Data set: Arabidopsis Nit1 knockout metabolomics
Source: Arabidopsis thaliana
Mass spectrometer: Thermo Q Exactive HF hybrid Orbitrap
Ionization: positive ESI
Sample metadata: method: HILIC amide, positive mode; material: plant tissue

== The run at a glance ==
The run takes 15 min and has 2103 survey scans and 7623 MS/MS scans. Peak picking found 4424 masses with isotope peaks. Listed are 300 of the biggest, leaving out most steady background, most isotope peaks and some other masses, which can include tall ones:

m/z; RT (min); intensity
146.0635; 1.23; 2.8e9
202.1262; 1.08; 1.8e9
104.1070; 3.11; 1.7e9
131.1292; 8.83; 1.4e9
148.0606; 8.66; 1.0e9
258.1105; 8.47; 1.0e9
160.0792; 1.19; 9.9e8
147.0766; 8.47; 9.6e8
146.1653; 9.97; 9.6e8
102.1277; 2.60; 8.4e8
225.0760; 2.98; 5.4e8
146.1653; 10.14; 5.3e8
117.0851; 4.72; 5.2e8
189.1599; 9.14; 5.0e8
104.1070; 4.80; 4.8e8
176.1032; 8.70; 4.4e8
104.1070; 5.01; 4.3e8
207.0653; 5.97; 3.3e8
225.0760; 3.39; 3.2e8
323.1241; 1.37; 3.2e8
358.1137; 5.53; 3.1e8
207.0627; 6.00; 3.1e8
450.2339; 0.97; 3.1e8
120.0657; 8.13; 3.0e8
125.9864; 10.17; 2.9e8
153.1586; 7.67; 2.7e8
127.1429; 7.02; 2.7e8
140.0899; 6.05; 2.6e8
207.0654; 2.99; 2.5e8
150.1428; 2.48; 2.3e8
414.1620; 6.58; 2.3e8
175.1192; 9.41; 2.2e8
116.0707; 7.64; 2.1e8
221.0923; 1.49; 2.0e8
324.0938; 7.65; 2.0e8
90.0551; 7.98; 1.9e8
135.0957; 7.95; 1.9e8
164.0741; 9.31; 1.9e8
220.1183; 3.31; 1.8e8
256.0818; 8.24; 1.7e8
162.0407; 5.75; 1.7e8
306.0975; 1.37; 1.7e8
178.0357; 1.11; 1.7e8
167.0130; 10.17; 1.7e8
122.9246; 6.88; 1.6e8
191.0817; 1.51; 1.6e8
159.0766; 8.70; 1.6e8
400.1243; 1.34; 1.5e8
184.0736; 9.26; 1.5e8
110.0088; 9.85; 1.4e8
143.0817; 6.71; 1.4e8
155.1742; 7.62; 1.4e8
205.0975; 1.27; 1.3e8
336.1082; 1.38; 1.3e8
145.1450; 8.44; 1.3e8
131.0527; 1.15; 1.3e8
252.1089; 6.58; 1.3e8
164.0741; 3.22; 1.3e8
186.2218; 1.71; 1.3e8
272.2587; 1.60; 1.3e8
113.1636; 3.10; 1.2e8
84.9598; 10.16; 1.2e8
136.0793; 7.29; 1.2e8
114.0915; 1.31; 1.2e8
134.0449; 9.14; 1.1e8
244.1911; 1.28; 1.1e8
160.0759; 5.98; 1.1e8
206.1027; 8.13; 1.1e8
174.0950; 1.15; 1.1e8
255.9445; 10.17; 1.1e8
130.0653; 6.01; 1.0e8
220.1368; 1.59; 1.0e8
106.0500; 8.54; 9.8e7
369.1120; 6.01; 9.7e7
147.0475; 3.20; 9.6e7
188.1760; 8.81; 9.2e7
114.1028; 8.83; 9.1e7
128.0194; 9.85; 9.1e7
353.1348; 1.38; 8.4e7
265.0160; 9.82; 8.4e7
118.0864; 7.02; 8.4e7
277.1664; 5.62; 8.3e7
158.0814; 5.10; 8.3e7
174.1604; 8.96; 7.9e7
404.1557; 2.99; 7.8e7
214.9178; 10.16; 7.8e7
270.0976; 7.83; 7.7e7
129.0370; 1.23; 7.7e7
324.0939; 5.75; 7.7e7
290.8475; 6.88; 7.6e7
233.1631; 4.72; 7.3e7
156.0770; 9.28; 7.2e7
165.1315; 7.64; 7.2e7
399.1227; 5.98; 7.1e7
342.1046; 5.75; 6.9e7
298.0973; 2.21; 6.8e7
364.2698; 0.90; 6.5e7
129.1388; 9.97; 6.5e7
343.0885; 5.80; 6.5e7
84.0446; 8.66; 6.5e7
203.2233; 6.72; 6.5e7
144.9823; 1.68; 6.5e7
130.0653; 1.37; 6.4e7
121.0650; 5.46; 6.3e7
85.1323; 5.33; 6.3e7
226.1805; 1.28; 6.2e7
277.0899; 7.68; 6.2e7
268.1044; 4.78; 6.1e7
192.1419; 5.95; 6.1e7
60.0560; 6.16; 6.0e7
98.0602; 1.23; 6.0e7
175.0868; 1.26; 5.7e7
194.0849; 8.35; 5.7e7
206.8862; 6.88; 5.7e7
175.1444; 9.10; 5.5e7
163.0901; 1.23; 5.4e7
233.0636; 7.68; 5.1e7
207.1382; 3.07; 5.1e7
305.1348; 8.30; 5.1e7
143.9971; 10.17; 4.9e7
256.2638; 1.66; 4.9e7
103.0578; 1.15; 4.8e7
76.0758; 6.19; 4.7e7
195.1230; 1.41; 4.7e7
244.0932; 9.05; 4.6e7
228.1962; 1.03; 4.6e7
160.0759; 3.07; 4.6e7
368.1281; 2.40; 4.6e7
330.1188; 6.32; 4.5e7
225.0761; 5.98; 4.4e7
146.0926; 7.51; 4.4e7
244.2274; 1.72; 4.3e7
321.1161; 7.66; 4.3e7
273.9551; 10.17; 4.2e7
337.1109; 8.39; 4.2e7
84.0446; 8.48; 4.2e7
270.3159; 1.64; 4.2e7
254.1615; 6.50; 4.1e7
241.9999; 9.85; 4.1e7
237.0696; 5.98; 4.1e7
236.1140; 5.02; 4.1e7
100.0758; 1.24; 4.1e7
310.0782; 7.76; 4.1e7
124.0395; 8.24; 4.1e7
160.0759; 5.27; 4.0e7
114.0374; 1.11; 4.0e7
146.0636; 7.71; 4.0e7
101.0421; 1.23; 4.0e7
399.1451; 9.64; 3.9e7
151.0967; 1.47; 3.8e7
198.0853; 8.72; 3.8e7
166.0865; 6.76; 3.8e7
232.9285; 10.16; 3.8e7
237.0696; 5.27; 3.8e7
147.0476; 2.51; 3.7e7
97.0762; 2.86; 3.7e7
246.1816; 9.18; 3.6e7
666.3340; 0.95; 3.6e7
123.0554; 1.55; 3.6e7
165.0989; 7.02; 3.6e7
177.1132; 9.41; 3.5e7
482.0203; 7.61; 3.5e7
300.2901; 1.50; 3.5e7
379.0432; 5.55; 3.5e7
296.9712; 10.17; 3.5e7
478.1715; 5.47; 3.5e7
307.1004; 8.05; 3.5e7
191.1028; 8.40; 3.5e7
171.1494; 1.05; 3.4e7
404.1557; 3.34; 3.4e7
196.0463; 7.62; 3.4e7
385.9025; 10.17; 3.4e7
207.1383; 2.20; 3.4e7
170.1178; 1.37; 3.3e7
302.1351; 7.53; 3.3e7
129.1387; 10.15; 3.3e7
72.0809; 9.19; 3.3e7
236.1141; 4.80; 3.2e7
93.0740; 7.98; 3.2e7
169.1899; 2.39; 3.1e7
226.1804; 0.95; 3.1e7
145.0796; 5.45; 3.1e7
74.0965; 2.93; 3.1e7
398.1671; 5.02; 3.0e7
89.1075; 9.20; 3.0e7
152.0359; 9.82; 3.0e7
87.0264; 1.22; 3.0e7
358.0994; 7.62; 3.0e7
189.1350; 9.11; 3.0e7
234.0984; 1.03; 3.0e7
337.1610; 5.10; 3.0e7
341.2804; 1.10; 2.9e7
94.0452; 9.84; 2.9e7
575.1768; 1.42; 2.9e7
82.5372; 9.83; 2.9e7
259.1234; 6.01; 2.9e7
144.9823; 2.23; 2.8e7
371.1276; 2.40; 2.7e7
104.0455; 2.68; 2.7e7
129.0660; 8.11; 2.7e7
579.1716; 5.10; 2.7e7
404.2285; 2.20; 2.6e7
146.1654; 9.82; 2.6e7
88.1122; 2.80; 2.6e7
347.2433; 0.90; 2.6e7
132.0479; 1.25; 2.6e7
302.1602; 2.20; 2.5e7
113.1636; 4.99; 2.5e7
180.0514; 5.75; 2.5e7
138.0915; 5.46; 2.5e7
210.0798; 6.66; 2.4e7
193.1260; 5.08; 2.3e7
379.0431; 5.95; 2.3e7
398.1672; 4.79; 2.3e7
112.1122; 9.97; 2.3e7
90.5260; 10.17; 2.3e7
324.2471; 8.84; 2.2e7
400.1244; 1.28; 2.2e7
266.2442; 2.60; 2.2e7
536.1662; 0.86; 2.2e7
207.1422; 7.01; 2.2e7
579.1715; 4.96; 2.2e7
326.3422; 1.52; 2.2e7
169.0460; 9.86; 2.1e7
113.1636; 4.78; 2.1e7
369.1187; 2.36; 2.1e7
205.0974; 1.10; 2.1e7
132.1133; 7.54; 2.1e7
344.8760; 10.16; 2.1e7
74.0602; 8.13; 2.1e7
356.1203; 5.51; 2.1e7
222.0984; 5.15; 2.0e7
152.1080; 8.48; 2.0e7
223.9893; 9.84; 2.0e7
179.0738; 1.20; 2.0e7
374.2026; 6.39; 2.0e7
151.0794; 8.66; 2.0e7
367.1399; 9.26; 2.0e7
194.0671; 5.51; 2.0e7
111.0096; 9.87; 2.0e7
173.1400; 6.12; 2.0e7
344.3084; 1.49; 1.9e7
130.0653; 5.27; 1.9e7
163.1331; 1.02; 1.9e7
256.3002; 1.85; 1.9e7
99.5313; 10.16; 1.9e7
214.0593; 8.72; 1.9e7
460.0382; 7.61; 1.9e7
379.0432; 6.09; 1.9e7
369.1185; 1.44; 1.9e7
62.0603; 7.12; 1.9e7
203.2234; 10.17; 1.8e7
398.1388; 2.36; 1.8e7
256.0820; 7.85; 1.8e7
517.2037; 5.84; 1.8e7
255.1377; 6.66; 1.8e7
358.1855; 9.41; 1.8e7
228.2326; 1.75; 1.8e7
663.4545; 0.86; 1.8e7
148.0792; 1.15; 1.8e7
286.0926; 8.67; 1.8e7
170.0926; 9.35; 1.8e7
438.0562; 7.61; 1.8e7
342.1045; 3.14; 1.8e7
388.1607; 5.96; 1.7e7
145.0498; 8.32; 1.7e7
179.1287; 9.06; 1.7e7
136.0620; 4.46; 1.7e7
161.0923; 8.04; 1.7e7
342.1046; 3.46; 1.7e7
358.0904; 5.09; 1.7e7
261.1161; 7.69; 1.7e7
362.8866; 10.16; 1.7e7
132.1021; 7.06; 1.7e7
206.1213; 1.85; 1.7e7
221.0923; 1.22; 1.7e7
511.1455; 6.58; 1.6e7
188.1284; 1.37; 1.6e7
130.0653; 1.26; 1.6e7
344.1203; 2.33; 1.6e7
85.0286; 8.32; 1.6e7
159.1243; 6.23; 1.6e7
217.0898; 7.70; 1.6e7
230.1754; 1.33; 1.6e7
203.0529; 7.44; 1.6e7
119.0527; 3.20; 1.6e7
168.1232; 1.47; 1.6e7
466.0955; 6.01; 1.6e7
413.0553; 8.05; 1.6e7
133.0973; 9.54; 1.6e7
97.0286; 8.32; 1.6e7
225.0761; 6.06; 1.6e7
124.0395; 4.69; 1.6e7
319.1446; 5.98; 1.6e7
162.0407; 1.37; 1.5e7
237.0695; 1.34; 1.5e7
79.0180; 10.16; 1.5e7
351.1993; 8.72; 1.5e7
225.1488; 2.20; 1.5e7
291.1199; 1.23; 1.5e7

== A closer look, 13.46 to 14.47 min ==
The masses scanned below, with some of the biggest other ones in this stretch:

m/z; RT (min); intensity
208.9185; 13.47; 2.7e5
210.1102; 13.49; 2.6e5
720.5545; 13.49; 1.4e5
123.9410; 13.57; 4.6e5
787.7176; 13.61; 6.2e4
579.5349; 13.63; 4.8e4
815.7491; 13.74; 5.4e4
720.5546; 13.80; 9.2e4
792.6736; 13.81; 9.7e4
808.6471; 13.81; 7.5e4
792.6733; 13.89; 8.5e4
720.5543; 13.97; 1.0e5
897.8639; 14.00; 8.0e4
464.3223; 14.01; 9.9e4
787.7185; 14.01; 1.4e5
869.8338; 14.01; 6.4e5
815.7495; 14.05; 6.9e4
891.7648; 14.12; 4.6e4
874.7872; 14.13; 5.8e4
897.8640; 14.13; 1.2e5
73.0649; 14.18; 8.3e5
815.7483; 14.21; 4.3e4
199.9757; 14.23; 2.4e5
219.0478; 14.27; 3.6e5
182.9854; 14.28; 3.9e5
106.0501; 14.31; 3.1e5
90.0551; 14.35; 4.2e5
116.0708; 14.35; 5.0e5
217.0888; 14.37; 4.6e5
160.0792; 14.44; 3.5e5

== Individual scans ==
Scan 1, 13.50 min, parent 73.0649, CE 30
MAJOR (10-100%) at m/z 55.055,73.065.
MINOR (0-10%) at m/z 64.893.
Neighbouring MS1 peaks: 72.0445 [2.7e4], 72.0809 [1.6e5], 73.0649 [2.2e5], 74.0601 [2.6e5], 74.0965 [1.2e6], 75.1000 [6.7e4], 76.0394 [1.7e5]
Composition C4H9O+; not identified further. This scan alone may not settle the call. Confidence 0.98.
Possible structures for C4H8O [M+H]+ (probability): 2-methylpropanal, CC(C)C=O, p=0.13; Butanone, CCC(C)=O, p=0.07; Butanal, CCCC=O, p=0.03; something else, p=0.77
Peak formulas, by exact mass: 55.055 C4H7+ loss of H2O; 73.065 C4H9O+ (precursor)

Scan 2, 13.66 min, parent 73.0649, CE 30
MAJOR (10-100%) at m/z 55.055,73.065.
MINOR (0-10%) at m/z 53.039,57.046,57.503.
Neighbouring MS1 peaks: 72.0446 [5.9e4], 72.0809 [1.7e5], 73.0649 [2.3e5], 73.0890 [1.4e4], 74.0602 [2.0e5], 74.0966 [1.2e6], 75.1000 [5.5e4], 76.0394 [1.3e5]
Composition C4H9O+; not identified further. Confidence 1.00.
Possible structures for C4H8O [M+H]+ (probability): 2-methylpropanal, CC(C)C=O, p=0.16; Butanone, CCC(C)=O, p=0.09; Butanal, CCCC=O, p=0.04; something else, p=0.71
Peak formulas, by exact mass: 55.055 C4H7+ loss of H2O; 73.065 C4H9O+ (precursor)

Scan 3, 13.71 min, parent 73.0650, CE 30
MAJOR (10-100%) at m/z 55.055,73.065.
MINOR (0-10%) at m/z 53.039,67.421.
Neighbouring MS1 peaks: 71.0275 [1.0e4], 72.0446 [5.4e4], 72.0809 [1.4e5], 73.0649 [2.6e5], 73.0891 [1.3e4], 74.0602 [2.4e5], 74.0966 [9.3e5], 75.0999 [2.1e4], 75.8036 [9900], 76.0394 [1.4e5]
Ion C4H9O+, likely [M+H]+ of C4H8O; structure open. Confidence 0.95. Class: Organooxygen compounds.
Possible structures for C4H8O [M+H]+ (probability): Butanone, CCC(C)=O, p=0.47; 2-methylpropanal, CC(C)C=O, p=0.11; something else, p=0.42
Peak formulas, by exact mass: 55.055 C4H7+ loss of H2O; 73.065 C4H9O+ (precursor)

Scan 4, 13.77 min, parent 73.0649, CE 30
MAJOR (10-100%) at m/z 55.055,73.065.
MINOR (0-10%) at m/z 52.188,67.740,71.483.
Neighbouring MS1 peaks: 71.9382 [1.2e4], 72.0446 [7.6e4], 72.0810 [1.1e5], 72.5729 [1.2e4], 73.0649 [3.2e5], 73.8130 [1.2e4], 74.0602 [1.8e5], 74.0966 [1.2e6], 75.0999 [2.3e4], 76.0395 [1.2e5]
Composition C4H9O+; not identified further. This scan alone may not settle the call. Confidence 0.98.
Possible structures for C4H8O [M+H]+ (probability): 2-methylpropanal, CC(C)C=O, p=0.13; Butanone, CCC(C)=O, p=0.07; Butanal, CCCC=O, p=0.03; something else, p=0.77
Peak formulas, by exact mass: 55.055 C4H7+ loss of H2O; 73.065 C4H9O+ (precursor)

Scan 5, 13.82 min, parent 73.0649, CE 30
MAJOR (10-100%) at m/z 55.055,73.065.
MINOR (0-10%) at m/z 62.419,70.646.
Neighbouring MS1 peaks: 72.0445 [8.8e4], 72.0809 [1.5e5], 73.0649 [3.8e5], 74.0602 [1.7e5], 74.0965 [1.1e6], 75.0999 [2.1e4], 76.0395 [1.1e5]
Composition C4H9O+; not identified further. Confidence 0.98. Class: Organooxygen compounds. This scan alone may not settle the call.
Possible structures for C4H8O [M+H]+ (probability): Butanone, CCC(C)=O, p=0.31; 2-methylpropanal, CC(C)C=O, p=0.15; Butanal, CCCC=O, p=0.05; something else, p=0.49
Peak formulas, by exact mass: 55.055 C4H7+ loss of H2O; 73.065 C4H9O+ (precursor)

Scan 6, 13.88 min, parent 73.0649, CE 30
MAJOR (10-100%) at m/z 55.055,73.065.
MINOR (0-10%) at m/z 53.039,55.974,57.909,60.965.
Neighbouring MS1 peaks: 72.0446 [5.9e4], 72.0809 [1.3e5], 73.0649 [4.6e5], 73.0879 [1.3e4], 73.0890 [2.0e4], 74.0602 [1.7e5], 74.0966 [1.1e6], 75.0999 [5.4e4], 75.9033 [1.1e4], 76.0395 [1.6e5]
Ion C4H9O+, likely [M+H]+ of C4H8O; structure open. Confidence 0.73. Class: Organooxygen compounds. This scan alone may not settle the call.
Peak formulas, by exact mass: 55.055 C4H7+ loss of H2O; 73.065 C4H9O+ (precursor)

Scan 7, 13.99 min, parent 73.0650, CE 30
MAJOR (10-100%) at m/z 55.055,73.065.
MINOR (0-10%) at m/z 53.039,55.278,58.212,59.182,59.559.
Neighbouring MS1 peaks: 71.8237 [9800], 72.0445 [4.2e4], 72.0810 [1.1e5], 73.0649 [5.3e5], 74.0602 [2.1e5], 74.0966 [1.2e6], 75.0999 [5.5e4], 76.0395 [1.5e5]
Ion C4H9O+, likely [M+H]+ of C4H8O; structure open. Confidence 0.88.
Possible structures for C4H8O [M+H]+ (probability): Butanal, CCCC=O, p=0.18; 2-methylpropanal, CC(C)C=O, p=0.09; Butanone, CCC(C)=O, p=0.07; Cyclobutanol, OC1CCC1, p=0.05; Tetrahydrofuran, C1CCOC1, p=0.03; something else, p=0.58
Peak formulas, by exact mass: 55.055 C4H7+ loss of H2O; 73.065 C4H9O+ (precursor)

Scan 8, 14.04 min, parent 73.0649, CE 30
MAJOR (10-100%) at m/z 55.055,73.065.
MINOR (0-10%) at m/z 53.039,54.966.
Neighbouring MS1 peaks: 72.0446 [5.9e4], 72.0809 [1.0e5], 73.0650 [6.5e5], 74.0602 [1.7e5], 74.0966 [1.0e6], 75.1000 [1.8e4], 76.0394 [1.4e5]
Composition C4H9O+; not identified further. Confidence 1.00.
Possible structures for C4H8O [M+H]+ (probability): 2-methylpropanal, CC(C)C=O, p=0.14; Butanone, CCC(C)=O, p=0.08; Butanal, CCCC=O, p=0.04; something else, p=0.74
Peak formulas, by exact mass: 55.055 C4H7+ loss of H2O; 73.065 C4H9O+ (precursor)

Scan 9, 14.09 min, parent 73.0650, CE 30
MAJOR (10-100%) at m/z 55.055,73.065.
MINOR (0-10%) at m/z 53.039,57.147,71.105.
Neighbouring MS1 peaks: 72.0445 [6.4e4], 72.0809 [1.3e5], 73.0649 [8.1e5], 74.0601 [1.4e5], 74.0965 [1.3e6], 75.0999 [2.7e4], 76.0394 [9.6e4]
Composition C4H9O+; not identified further. Confidence 1.00.
Possible structures for C4H8O [M+H]+ (probability): 2-methylpropanal, CC(C)C=O, p=0.14; Butanone, CCC(C)=O, p=0.08; Butanal, CCCC=O, p=0.03; something else, p=0.75
Peak formulas, by exact mass: 55.055 C4H7+ loss of H2O; 73.065 C4H9O+ (precursor)

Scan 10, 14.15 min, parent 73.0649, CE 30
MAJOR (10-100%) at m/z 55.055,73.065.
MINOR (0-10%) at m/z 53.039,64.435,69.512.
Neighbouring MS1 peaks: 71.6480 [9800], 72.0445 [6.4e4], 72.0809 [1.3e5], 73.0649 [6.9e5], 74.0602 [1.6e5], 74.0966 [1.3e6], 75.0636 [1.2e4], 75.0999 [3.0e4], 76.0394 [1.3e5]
Ion C4H9O+, likely [M+H]+ of C4H8O; structure open. Confidence 0.95. Class: Organooxygen compounds.
Possible structures for C4H8O [M+H]+ (probability): Butanone, CCC(C)=O, p=0.47; 2-methylpropanal, CC(C)C=O, p=0.11; something else, p=0.42
Peak formulas, by exact mass: 55.055 C4H7+ loss of H2O; 73.065 C4H9O+ (precursor)

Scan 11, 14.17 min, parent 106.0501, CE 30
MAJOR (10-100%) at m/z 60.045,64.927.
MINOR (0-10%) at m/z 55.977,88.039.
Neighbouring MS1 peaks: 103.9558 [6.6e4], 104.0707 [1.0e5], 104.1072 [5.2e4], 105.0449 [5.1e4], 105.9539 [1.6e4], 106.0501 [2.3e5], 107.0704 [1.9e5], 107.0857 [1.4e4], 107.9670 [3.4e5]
Tentatively SERINE, NC(CO)C(=O)O (C3H7NO3, [M+H]+). Confidence 0.61. Class: Carboxylic acids and derivatives.
Possible structures for C3H7NO3 [M+H]+ (probability): SERINE, NC(CO)C(=O)O, p=0.61; something else, p=0.39
Peak formulas, by exact mass: 60.045 C2H6NO+ loss of CH2O2; 88.039 C3H6NO2+ loss of H2O

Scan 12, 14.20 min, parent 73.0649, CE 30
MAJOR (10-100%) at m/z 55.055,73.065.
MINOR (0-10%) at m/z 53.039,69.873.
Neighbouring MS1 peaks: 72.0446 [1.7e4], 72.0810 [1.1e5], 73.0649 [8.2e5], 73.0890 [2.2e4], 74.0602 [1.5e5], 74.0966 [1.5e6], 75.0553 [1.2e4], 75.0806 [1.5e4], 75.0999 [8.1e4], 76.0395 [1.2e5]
Ion C4H9O+, likely [M+H]+ of C4H8O; structure open. Confidence 0.95. Class: Organooxygen compounds.
Possible structures for C4H8O [M+H]+ (probability): Butanone, CCC(C)=O, p=0.47; 2-methylpropanal, CC(C)C=O, p=0.11; something else, p=0.42
Peak formulas, by exact mass: 55.055 C4H7+ loss of H2O; 73.065 C4H9O+ (precursor)

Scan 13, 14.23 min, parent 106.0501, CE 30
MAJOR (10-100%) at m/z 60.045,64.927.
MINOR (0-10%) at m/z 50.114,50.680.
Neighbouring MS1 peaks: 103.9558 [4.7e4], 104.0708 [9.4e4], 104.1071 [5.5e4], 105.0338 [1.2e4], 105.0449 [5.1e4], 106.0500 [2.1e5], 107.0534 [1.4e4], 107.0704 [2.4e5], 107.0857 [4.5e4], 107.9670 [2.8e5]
Tentatively SERINE, NC(CO)C(=O)O (C3H7NO3, [M+H]+). Confidence 0.60. Class: Carboxylic acids and derivatives.
Possible structures for C3H7NO3 [M+H]+ (probability): SERINE, NC(CO)C(=O)O, p=0.60; something else, p=0.40
Peak formulas, by exact mass: 60.045 C2H6NO+ loss of CH2O2

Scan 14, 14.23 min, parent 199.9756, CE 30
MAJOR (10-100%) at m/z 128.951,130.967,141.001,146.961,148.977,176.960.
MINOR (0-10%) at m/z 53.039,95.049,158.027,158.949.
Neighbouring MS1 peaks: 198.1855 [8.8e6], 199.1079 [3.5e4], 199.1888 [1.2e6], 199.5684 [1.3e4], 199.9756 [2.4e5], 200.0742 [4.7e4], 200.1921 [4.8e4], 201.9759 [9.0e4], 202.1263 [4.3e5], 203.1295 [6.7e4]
Reads as inorganic or metal-containing ion. Confidence 0.80.

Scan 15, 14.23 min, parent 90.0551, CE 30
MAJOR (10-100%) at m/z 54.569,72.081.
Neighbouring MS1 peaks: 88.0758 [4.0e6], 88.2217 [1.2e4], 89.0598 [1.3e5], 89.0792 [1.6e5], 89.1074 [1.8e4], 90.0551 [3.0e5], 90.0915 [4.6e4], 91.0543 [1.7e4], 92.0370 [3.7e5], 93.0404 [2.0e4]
Composition C3H8NO2+; not identified further. This scan alone may not settle the call. Much of the strong signal is not assigned to this ion.

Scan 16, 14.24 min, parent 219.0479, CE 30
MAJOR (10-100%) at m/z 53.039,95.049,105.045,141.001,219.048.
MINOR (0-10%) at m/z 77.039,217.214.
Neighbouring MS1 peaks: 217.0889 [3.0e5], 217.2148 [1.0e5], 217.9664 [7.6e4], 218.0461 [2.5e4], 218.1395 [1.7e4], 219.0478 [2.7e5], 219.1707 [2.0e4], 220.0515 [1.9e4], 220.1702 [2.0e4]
[M+H]+ of C12H10O2S, probably Diphenylsulfone, O=S(=O)(c1ccccc1)c1ccccc1. Confidence 0.90. Class: Benzene and substituted derivatives.
Possible structures for C12H10O2S [M+H]+ (probability): Diphenylsulfone, O=S(=O)(c1ccccc1)c1ccccc1, p=0.90; something else, p=0.10
Peak formulas, by exact mass: 53.039 C4H5+ loss of C8H6O2S; 77.039 C6H5+ phenyl; 95.049 C6H7O+ loss of C6H4OS; 141.001 C6H5O2S+ loss of C6H6; 219.048 C12H11O2S+ (precursor)

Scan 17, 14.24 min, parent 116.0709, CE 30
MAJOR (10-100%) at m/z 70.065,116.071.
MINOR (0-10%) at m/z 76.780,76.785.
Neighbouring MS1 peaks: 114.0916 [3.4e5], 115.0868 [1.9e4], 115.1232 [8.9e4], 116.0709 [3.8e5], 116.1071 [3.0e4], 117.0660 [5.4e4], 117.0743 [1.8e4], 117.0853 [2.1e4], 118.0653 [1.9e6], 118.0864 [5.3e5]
Tentatively Proline, O=C(O)C1CCCN1 (C5H9NO2, [M+H]+). Confidence 0.68. Class: Carboxylic acids and derivatives. This scan alone may not settle the call.
Possible structures for C5H9NO2 [M+H]+ (probability): Proline, O=C(O)C1CCCN1, p=0.68; 2-(prop-1-enylamino)acetic acid, CC=CNCC(=O)O, p=0.07; something else, p=0.25
Peak formulas, by exact mass: 70.065 C4H8N+ loss of CH2O2; 116.071 C5H10NO2+ (precursor)

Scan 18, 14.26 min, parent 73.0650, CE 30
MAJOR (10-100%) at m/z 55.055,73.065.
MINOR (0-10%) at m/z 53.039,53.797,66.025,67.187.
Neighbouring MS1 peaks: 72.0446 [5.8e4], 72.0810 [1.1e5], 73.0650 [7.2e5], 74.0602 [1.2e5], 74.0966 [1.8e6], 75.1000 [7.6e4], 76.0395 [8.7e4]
Composition C4H9O+; not identified further. Confidence 1.00.
Possible structures for C4H8O [M+H]+ (probability): 2-methylpropanal, CC(C)C=O, p=0.14; Butanone, CCC(C)=O, p=0.08; Butanal, CCCC=O, p=0.04; something else, p=0.74
Peak formulas, by exact mass: 55.055 C4H7+ loss of H2O; 73.065 C4H9O+ (precursor)

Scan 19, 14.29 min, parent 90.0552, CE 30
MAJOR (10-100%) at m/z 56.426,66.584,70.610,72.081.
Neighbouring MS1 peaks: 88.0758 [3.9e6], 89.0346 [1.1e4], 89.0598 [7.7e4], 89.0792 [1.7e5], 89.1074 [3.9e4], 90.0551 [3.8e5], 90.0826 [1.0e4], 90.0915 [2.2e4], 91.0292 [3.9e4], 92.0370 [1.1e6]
Composition C3H8NO2+; not identified further. This scan alone may not settle the call. Much of the strong signal is not assigned to this ion.

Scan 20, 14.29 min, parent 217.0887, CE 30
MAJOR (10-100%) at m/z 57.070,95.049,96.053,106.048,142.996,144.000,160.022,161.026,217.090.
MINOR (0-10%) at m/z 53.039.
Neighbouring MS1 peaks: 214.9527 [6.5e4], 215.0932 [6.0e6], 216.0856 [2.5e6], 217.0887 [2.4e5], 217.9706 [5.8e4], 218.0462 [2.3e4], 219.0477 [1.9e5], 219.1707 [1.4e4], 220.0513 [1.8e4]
Likely magnesium adduct ion: MgC4H16N3O4Na+. Confidence 0.55.

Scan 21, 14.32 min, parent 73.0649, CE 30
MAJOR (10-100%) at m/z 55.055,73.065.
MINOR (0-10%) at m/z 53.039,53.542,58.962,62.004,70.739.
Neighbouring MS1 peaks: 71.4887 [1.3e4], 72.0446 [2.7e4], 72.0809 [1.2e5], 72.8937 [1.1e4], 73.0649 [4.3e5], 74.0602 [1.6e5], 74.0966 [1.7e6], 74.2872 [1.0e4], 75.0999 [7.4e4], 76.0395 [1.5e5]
Ion C4H9O+, likely [M+H]+ of C4H8O; structure open. Confidence 0.84.
Possible structures for C4H8O [M+H]+ (probability): 2-methylpropanal, CC(C)C=O, p=0.19; Butanone, CCC(C)=O, p=0.09; Cyclobutanol, OC1CCC1, p=0.07; Butanal, CCCC=O, p=0.07; Tetrahydrofuran, C1CCOC1, p=0.05; something else, p=0.53
Peak formulas, by exact mass: 55.055 C4H7+ loss of H2O; 73.065 C4H9O+ (precursor)

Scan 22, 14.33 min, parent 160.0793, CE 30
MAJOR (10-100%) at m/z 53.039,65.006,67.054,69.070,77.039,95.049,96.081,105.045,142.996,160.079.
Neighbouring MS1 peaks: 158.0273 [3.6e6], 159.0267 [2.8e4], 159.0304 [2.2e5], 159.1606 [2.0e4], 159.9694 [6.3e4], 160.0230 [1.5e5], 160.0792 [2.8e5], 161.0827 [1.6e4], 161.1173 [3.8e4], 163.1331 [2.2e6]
Tentatively 6-methylsulfinylhexanenitrile, C[S+]([O-])CCCCCC#N (C7H13NOS, [M+H]+). Confidence 0.52.
Possible structures for C7H13NOS [M+H]+ (probability): 6-methylsulfinylhexanenitrile, C[S+]([O-])CCCCCC#N, p=0.52; 6-(methylthio)hexanenitrile oxide, CSCCCCCC#[N+][O-], p=0.07; something else, p=0.41
Peak formulas, by exact mass: 53.039 C4H5+ loss of C3H9NOS; 65.006 CH5OS+ loss of C6H9N; 67.054 C5H7+ loss of C2H7NOS; 69.070 C5H9+ loss of C2H5NOS; 77.039 C6H5+; 95.049 C6H7O+; 96.081 C6H10N+ loss of CH4OS; 160.079 C7H14NOS+ (precursor)

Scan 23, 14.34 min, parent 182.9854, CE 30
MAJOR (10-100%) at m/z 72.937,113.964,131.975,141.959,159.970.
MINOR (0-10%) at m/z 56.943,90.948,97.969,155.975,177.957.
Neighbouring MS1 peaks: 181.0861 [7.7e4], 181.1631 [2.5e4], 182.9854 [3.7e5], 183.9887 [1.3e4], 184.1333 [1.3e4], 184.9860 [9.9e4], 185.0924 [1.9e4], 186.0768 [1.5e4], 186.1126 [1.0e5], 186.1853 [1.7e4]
Reads as inorganic or metal-containing ion. Confidence 0.80.

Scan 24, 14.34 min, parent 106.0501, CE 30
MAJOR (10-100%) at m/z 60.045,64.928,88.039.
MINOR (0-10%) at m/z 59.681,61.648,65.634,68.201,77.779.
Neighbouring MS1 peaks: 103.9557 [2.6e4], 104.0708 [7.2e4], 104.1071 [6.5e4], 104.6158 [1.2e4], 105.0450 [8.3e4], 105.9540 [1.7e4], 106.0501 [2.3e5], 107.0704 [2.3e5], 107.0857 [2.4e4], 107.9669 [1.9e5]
Tentatively SERINE, NC(CO)C(=O)O (C3H7NO3, [M+H]+). Confidence 0.62. Class: Carboxylic acids and derivatives.
Possible structures for C3H7NO3 [M+H]+ (probability): SERINE, NC(CO)C(=O)O, p=0.62; something else, p=0.38
Peak formulas, by exact mass: 60.045 C2H6NO+ loss of CH2O2; 88.039 C3H6NO2+ loss of H2O

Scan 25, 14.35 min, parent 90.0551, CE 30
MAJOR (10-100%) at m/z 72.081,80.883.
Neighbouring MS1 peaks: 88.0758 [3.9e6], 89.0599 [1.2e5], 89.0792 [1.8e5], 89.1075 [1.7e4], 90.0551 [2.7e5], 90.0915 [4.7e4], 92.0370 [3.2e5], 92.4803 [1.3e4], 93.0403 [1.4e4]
Composition C3H8NO2+; not identified further. This scan alone may not settle the call. Much of the strong signal is not assigned to this ion.

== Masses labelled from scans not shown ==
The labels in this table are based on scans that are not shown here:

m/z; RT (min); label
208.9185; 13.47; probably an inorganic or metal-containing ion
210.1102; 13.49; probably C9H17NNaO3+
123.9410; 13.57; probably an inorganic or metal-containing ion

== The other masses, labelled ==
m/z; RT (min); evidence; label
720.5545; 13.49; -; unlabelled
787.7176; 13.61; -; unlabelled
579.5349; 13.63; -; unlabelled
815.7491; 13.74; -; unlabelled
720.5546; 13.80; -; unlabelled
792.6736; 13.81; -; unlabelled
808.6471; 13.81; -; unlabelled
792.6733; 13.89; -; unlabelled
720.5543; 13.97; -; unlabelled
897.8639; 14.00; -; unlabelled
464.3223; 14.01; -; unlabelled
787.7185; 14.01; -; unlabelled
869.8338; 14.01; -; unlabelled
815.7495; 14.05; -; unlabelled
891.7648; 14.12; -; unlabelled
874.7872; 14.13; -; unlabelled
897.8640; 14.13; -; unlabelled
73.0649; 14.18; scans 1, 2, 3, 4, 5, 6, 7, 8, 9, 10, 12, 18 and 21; probably C4H8O [M+H]+
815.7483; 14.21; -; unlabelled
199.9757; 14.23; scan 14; probably an inorganic or metal-containing ion
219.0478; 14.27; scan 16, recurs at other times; likely Diphenylsulfone, C12H10O2S [M+H]+, usually a lab contaminant (perhaps background, or a peak's tail)
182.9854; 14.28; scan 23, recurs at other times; probably an inorganic or metal-containing ion (perhaps background, or a peak's tail)
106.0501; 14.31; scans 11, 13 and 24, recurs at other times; tentatively SERINE, C3H7NO3 [M+H]+ (perhaps background, or a peak's tail)
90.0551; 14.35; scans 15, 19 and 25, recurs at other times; probably C3H8NO2+ (the spectrum may be mixed) (perhaps background, or a peak's tail)
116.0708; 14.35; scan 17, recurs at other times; tentatively Proline, C5H9NO2 [M+H]+ (perhaps background, or a peak's tail)
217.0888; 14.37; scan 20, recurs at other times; probably a magnesium adduct ion (perhaps background, or a peak's tail)
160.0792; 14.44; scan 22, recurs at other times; tentatively 6-methylsulfinylhexanenitrile, C7H13NOS [M+H]+ (perhaps background, or a peak's tail)